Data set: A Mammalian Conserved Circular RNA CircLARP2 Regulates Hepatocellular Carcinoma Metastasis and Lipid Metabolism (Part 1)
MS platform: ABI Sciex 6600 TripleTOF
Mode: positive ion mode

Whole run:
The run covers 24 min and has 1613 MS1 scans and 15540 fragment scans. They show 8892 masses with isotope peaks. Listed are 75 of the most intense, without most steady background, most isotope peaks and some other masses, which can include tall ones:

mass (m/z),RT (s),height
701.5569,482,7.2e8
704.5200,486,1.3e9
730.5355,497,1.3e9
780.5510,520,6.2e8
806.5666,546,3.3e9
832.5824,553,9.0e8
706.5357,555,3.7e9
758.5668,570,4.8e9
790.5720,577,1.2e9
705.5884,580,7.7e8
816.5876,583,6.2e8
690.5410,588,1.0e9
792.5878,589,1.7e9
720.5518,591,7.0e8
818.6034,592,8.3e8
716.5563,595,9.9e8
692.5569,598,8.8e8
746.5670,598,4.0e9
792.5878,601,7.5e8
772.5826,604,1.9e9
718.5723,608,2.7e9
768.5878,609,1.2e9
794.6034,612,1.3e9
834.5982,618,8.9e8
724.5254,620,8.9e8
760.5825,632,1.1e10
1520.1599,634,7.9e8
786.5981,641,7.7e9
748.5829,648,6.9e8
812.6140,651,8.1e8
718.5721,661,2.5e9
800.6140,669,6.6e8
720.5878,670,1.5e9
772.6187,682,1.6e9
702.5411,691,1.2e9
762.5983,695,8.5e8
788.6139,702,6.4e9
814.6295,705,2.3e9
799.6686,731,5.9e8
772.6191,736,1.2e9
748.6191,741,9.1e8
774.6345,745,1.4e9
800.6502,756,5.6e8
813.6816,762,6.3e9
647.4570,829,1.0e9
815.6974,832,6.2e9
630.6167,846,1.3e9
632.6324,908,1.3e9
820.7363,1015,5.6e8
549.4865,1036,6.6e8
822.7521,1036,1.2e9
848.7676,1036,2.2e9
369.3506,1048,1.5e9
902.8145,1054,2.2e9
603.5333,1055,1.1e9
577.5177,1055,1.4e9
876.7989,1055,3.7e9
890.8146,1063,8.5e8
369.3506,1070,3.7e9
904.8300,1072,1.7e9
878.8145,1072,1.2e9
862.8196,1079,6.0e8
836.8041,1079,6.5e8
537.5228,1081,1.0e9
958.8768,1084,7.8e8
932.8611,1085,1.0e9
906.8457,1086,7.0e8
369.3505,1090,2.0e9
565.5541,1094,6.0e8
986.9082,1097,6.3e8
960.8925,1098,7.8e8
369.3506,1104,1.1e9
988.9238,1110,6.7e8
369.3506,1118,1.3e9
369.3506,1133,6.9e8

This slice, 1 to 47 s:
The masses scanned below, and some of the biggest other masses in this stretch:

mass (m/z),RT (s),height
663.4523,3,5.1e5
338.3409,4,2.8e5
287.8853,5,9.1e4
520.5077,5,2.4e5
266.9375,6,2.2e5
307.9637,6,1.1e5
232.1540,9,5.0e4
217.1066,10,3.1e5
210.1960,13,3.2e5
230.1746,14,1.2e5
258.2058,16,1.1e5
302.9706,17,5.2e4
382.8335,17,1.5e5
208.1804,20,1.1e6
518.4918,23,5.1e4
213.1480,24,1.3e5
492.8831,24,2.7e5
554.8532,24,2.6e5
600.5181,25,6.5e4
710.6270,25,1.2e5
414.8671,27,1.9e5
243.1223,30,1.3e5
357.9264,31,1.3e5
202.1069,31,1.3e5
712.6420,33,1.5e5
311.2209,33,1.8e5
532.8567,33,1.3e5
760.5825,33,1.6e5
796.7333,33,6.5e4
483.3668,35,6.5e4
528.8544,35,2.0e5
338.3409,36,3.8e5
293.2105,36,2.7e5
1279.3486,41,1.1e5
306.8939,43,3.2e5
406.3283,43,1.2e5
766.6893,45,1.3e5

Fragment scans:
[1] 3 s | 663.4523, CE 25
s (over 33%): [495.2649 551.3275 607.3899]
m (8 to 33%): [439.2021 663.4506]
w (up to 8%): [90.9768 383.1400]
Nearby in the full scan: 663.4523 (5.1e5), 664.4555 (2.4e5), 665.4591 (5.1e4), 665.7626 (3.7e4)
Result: Putatively Tris(2,4-di-tert-butylphenyl)phosphate (C42H63O4P, [M+H]+): CC(C)(C)c1cc(C(C)(C)C)ccc1OP(=O)(Oc1ccc(C(C)(C)C)cc1C(C)(C)C)Oc1ccc(C(C)(C)C)cc1C(C)(C)C. (Organic phosphoric acids and derivatives).
Peak assignments:
- m/z 383.1400 C22H24O4P+
- m/z 439.2021 C26H32O4P+
- m/z 495.2649 C30H40O4P+ (loss of C12H24)
- m/z 551.3275 C34H48O4P+ (loss of C8H16)
- m/z 607.3899 C38H56O4P+ (loss of C4H8)
- m/z 663.4506 C42H64O4P+ (precursor)

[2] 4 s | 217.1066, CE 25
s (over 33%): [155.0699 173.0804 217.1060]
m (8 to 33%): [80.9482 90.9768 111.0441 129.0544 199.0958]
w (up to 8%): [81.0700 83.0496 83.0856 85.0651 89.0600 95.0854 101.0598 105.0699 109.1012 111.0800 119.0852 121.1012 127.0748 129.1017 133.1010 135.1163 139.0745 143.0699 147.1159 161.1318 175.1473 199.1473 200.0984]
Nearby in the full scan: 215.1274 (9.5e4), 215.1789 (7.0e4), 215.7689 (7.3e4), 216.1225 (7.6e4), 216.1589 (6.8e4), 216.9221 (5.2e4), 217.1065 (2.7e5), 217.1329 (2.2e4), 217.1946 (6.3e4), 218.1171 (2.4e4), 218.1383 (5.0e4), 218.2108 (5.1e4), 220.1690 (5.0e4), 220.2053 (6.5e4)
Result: The ion is C10H17O5+.
Peak assignments:
- m/z 83.0856 C6H11+ (loss of C4H6O5)
- m/z 89.0600 C4H9O2+ (loss of C6H8O3)
- m/z 101.0598 C5H9O2+ (loss of C5H8O3)
- m/z 111.0441 C6H7O2+ (loss of C4H10O3)
- m/z 119.0852 C9H11+
- m/z 129.0544 C6H9O3+ (loss of C4H8O2)
- m/z 143.0699 C7H11O3+ (loss of C3H6O2)
- m/z 155.0699 C8H11O3+ (loss of C2H6O2)
- m/z 173.0804 C8H13O4+ (loss of C2H4O)
- m/z 199.0958 C10H15O4+ (loss of H2O)
- m/z 217.1060 C10H17O5+ (precursor)

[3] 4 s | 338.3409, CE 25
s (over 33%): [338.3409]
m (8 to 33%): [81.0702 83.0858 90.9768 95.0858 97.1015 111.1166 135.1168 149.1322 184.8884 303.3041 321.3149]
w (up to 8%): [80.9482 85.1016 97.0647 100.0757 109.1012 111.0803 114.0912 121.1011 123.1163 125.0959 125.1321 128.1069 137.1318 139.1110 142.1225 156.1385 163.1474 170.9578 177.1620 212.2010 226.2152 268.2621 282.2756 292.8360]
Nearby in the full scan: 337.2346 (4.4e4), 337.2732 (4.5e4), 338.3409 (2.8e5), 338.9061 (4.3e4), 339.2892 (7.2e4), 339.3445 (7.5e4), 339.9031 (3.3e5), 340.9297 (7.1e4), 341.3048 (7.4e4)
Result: C22H44NO+; most likely C22H43NO as [M+H]+. No structure assigned. Likely class: Fatty Acyls.
Peak assignments:
- m/z 81.0702 C6H9+
- m/z 83.0858 C6H11+
- m/z 85.1016 C6H13+
- m/z 95.0858 C7H11+
- m/z 97.0647 C6H9O+
- m/z 97.1015 C7H13+
- m/z 100.0757 C5H10NO+
- m/z 109.1012 C8H13+
- m/z 111.0803 C7H11O+
- m/z 111.1166 C8H15+
- m/z 114.0912 C6H12NO+
- m/z 121.1011 C9H13+
- m/z 123.1163 C9H15+
- m/z 125.0959 C8H13O+
- m/z 125.1321 C9H17+
- m/z 128.1069 C7H14NO+
- m/z 135.1168 C10H15+
- m/z 137.1318 C10H17+
- m/z 139.1110 C9H15O+ (loss of C13H29N)
- m/z 142.1225 C8H16NO+ (loss of C14H28)
- m/z 149.1322 C11H17+
- m/z 156.1385 C9H18NO+ (loss of C13H26)
- m/z 163.1474 C12H19+
- m/z 212.2010 C13H26NO+ (loss of C9H18)
- m/z 303.3041 C22H39+ (loss of H2O + NH3)
- m/z 321.3149 C22H41O+ (loss of NH3)
- m/z 338.3409 C22H44NO+ (precursor)

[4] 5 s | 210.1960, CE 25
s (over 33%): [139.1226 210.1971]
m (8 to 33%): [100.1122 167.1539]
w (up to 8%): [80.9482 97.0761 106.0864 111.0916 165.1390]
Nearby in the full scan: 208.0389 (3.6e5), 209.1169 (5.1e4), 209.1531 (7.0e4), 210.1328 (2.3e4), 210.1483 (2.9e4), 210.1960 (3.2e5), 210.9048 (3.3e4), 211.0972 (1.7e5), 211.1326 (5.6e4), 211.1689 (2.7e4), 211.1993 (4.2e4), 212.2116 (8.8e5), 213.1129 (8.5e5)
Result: The ion is C12H24N3+.
Peak assignments:
- m/z 100.1122 C6H14N+ (loss of C6H10N2)
- m/z 139.1226 C8H15N2+ (loss of C4H9N)
- m/z 167.1539 C10H19N2+ (loss of C2H5N)
- m/z 210.1971 C12H24N3+ (precursor)

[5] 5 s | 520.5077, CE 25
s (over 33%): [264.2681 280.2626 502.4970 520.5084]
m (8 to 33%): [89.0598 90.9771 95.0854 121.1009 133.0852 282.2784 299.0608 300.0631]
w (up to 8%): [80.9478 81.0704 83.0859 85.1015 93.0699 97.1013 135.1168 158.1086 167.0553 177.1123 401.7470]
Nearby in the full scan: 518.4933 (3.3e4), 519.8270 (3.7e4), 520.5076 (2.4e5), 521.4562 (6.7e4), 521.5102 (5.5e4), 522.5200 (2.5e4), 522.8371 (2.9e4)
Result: ceramide; Cer 18:1;O2/16:0; C34H67NO3; [M+H-H2O]+.
Peak assignments:
- m/z 81.0704 C6H9+
- m/z 83.0859 C6H11+
- m/z 85.1015 C6H13+
- m/z 93.0699 C7H9+
- m/z 95.0854 C7H11+
- m/z 97.1013 C7H13+
- m/z 121.1009 C9H13+
- m/z 135.1168 C10H15+
- m/z 264.2681 C18H34N+
- m/z 280.2626 C18H34NO+
- m/z 282.2784 C18H36NO+
- m/z 502.4970 C34H64NO+ (loss of H2O)
- m/z 520.5084 C34H66NO2+ (precursor)

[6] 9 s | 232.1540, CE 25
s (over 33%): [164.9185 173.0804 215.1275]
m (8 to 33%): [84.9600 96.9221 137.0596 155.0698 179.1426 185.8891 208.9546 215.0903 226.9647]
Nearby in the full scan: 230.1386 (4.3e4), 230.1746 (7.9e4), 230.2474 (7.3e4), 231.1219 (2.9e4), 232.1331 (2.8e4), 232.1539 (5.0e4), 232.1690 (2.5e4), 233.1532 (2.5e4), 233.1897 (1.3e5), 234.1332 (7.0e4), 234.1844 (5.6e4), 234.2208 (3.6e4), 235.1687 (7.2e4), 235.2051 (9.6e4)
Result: Best ion formula, uncertain: C11H22NO4+. The spectrum may be mixed.
Peak assignments:
- m/z 137.0596 C8H9O2+
- m/z 155.0698 C8H11O3+
- m/z 173.0804 C8H13O4+ (loss of C3H9N)
- m/z 215.1275 C11H19O4+ (loss of NH3)

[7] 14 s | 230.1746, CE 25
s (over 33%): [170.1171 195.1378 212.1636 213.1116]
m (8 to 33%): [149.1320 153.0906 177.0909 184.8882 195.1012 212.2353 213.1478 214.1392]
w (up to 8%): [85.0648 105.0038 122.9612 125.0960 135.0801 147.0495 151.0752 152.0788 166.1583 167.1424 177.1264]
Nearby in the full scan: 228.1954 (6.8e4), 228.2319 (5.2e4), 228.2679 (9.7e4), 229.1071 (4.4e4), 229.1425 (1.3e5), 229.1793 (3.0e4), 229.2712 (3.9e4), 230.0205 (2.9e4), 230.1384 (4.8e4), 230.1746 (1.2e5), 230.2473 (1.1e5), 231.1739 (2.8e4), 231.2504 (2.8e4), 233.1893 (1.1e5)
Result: The ion is C12H24NO3+.
Peak assignments:
- m/z 85.0648 C5H9O+ (loss of C7H15NO2)
- m/z 125.0960 C8H13O+ (loss of C4H11NO2)
- m/z 135.0801 C9H11O+
- m/z 149.1320 C11H17+
- m/z 153.0906 C9H13O2+
- m/z 166.1583 C11H20N+ (loss of CH2O2 + H2O)
- m/z 167.1424 C11H19O+ (loss of CH5NO2)
- m/z 170.1171 C9H16NO2+ (loss of C3H8O)
- m/z 195.1378 C12H19O2+ (loss of H2O + NH3)
- m/z 212.1636 C12H22NO2+ (loss of H2O)
- m/z 213.1478 C12H21O3+ (loss of NH3)

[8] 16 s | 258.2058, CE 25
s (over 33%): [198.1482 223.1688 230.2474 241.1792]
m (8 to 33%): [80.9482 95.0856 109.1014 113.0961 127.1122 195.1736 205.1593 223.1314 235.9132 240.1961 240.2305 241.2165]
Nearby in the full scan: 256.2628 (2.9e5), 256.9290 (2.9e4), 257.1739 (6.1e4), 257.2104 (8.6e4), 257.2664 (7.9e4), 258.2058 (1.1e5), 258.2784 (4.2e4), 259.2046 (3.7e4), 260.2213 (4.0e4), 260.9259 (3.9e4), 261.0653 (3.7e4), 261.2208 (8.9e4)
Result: The ion is C14H28NO3+.
Peak assignments:
- m/z 95.0856 C7H11+ (loss of C7H17NO3)
- m/z 109.1014 C8H13+ (loss of C6H15NO3)
- m/z 113.0961 C7H13O+ (loss of C7H15NO2)
- m/z 127.1122 C8H15O+ (loss of C6H13NO2)
- m/z 195.1736 C13H23O+ (loss of CH5NO2)
- m/z 198.1482 C11H20NO2+ (loss of C3H8O)
- m/z 205.1593 C14H21O+ (loss of 2 H2O + NH3)
- m/z 223.1688 C14H23O2+ (loss of H2O + NH3)
- m/z 240.1961 C14H26NO2+ (loss of H2O)
- m/z 241.1792 C14H25O3+ (loss of NH3)

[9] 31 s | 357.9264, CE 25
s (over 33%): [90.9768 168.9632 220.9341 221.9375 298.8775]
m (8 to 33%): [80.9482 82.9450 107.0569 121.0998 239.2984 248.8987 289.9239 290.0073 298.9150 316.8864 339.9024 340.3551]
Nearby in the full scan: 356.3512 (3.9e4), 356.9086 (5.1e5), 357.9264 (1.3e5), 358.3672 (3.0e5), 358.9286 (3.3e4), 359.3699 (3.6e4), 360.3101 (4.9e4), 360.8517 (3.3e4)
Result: Likely inorganic or metal-containing ion. The spectrum may be mixed.

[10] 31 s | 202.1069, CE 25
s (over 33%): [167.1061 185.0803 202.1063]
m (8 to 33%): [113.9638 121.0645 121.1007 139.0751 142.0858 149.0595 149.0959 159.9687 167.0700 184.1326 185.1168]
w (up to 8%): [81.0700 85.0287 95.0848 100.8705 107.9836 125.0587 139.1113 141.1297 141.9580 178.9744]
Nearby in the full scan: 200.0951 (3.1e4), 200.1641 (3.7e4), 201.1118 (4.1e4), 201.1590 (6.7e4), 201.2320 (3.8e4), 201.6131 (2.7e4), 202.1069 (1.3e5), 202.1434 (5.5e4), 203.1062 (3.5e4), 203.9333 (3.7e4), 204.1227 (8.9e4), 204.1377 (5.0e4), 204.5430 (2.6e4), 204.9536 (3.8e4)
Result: The ion is C9H16NO4+.
Peak assignments:
- m/z 81.0700 C6H9+ (loss of C3H7NO4)
- m/z 85.0287 C4H5O2+ (loss of C5H11NO2)
- m/z 95.0848 C7H11+ (loss of C2H5NO4)
- m/z 121.0645 C8H9O+
- m/z 139.0751 C8H11O2+ (loss of CH5NO2)
- m/z 149.0595 C9H9O2+ (loss of 2 H2O + NH3)
- m/z 167.0700 C9H11O3+ (loss of H2O + NH3)
- m/z 185.0803 C9H13O4+ (loss of NH3)
- m/z 202.1063 C9H16NO4+ (precursor)

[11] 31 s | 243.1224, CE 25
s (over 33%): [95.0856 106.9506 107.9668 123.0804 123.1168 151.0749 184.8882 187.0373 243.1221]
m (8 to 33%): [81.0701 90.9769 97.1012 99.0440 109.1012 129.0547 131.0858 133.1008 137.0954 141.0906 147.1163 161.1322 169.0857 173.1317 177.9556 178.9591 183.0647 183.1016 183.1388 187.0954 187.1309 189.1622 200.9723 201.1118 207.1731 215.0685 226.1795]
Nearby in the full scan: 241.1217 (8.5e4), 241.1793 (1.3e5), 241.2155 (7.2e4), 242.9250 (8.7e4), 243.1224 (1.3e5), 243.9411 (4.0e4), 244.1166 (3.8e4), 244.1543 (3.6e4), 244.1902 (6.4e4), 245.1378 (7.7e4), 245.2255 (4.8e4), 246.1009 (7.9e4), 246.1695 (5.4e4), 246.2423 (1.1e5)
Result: Best ion formula, uncertain: C12H19O5+.

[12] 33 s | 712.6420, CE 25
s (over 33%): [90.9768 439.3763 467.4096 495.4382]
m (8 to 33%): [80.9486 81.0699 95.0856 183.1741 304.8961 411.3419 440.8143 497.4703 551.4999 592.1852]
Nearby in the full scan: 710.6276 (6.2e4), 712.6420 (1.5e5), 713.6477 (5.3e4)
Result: [M+NH4]+ of TG 40:0, C43H82O6 (rule-based lipid annotation).
Peak assignments:
- m/z 81.0699 C6H9+
- m/z 95.0856 C7H11+
- m/z 183.1741 C12H23O+
- m/z 467.4096 C29H55O4+

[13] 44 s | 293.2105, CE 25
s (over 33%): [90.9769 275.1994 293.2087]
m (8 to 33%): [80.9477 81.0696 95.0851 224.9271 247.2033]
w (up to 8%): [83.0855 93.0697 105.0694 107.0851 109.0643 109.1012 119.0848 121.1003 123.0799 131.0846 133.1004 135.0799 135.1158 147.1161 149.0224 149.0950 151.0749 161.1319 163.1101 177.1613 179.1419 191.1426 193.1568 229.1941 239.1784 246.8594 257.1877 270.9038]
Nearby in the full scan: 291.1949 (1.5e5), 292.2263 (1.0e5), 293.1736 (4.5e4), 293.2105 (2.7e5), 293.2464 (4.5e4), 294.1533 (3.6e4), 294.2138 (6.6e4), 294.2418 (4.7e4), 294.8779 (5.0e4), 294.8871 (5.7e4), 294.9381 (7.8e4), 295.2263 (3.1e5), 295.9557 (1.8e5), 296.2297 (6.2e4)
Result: By mass alone: 109.1012 C8H13+, 107.0851 C8H11+, 95.0851 C7H11+, 93.0697 C7H9+, 83.0855 C6H11+, 81.0696 C6H9+.

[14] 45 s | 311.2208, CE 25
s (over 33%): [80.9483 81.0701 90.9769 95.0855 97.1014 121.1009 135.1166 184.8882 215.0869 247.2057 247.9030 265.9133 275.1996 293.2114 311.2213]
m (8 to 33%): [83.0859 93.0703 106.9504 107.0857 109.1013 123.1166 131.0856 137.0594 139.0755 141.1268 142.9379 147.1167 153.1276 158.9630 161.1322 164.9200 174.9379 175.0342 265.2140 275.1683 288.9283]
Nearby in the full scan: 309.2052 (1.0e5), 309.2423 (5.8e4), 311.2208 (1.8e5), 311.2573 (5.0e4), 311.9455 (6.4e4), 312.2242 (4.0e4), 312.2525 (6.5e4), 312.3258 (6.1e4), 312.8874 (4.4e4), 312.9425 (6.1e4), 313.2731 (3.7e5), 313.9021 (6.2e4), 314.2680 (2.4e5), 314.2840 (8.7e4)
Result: The ion is C18H31O4+.

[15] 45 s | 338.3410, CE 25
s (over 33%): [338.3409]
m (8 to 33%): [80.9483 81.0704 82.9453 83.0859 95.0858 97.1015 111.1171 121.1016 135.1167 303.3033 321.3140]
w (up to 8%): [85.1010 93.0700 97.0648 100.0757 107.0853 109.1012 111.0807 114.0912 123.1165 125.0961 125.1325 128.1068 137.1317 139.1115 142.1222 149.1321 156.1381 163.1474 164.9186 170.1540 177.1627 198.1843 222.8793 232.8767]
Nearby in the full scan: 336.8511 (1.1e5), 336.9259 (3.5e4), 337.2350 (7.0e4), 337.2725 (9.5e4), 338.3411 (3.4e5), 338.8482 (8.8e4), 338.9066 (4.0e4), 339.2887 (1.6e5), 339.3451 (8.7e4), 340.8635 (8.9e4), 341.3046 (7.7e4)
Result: A weak lead: FA 22:1 amide, C22H43NO, [M+H]+.
Peak assignments:
- m/z 81.0704 C6H9+
- m/z 83.0859 C6H11+
- m/z 85.1010 C6H13+
- m/z 93.0700 C7H9+
- m/z 95.0858 C7H11+
- m/z 97.0648 C6H9O+
- m/z 97.1015 C7H13+
- m/z 100.0757 C5H10NO+
- m/z 107.0853 C8H11+
- m/z 109.1012 C8H13+
- m/z 111.0807 C7H11O+
- m/z 111.1171 C8H15+
- m/z 114.0912 C6H12NO+
- m/z 121.1016 C9H13+
- m/z 123.1165 C9H15+
- m/z 125.0961 C8H13O+
- m/z 125.1325 C9H17+
- m/z 128.1068 C7H14NO+
- m/z 135.1167 C10H15+
- m/z 137.1317 C10H17+
- m/z 139.1115 C9H15O+ (loss of C13H29N)
- m/z 142.1222 C8H16NO+ (loss of C14H28)
- m/z 149.1321 C11H17+
- m/z 156.1381 C9H18NO+ (loss of C13H26)
- m/z 163.1474 C12H19+
- m/z 170.1540 C10H20NO+ (loss of C12H24)
- m/z 198.1843 C12H24NO+ (loss of C10H20)
- m/z 338.3409 C22H44NO+ (precursor)

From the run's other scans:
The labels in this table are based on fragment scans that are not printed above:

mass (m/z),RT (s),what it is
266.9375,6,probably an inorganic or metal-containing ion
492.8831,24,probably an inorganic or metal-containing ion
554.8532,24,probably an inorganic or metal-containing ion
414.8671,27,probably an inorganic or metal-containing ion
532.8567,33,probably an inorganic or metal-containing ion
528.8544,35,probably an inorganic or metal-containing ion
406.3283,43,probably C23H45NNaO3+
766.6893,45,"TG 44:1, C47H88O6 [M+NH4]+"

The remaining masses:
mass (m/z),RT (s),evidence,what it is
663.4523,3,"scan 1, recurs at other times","putatively Tris(2,4-di-tert-butylphenyl)phosphate, C42H63O4P [M+H]+, usually a lab contaminant (perhaps background, or a peak's tail)"
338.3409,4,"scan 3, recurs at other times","probably C22H43NO [M+H]+ (perhaps background, or a peak's tail)"
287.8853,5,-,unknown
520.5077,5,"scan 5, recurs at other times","Cer 18:1;O2/16:0, C34H67NO3 [M+H-H2O]+ (perhaps background, or a peak's tail)"
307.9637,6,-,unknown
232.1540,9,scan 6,tentatively C11H22NO4+ (the spectrum may be mixed)
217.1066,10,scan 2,C10H17O5+
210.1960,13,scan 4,C12H24N3+
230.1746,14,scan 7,C12H24NO3+
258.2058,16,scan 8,C14H28NO3+
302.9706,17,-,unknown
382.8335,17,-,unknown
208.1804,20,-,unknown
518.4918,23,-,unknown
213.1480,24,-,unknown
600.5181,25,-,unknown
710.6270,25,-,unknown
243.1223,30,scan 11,tentatively C12H19O5+
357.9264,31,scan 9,probably an inorganic or metal-containing ion
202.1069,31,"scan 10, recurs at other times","C9H16NO4+ (perhaps background, or a peak's tail)"
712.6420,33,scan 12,"TG 40:0, C43H82O6 [M+NH4]+"
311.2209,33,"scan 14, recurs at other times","probably C18H31O4+ (perhaps background, or a peak's tail)"
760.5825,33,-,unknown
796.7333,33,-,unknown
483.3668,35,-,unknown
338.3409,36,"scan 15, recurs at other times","tentatively FA 22:1 amide, C22H43NO [M+H]+, usually a lab contaminant (perhaps background, or a peak's tail)"
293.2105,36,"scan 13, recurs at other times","unknown (perhaps background, or a peak's tail)"
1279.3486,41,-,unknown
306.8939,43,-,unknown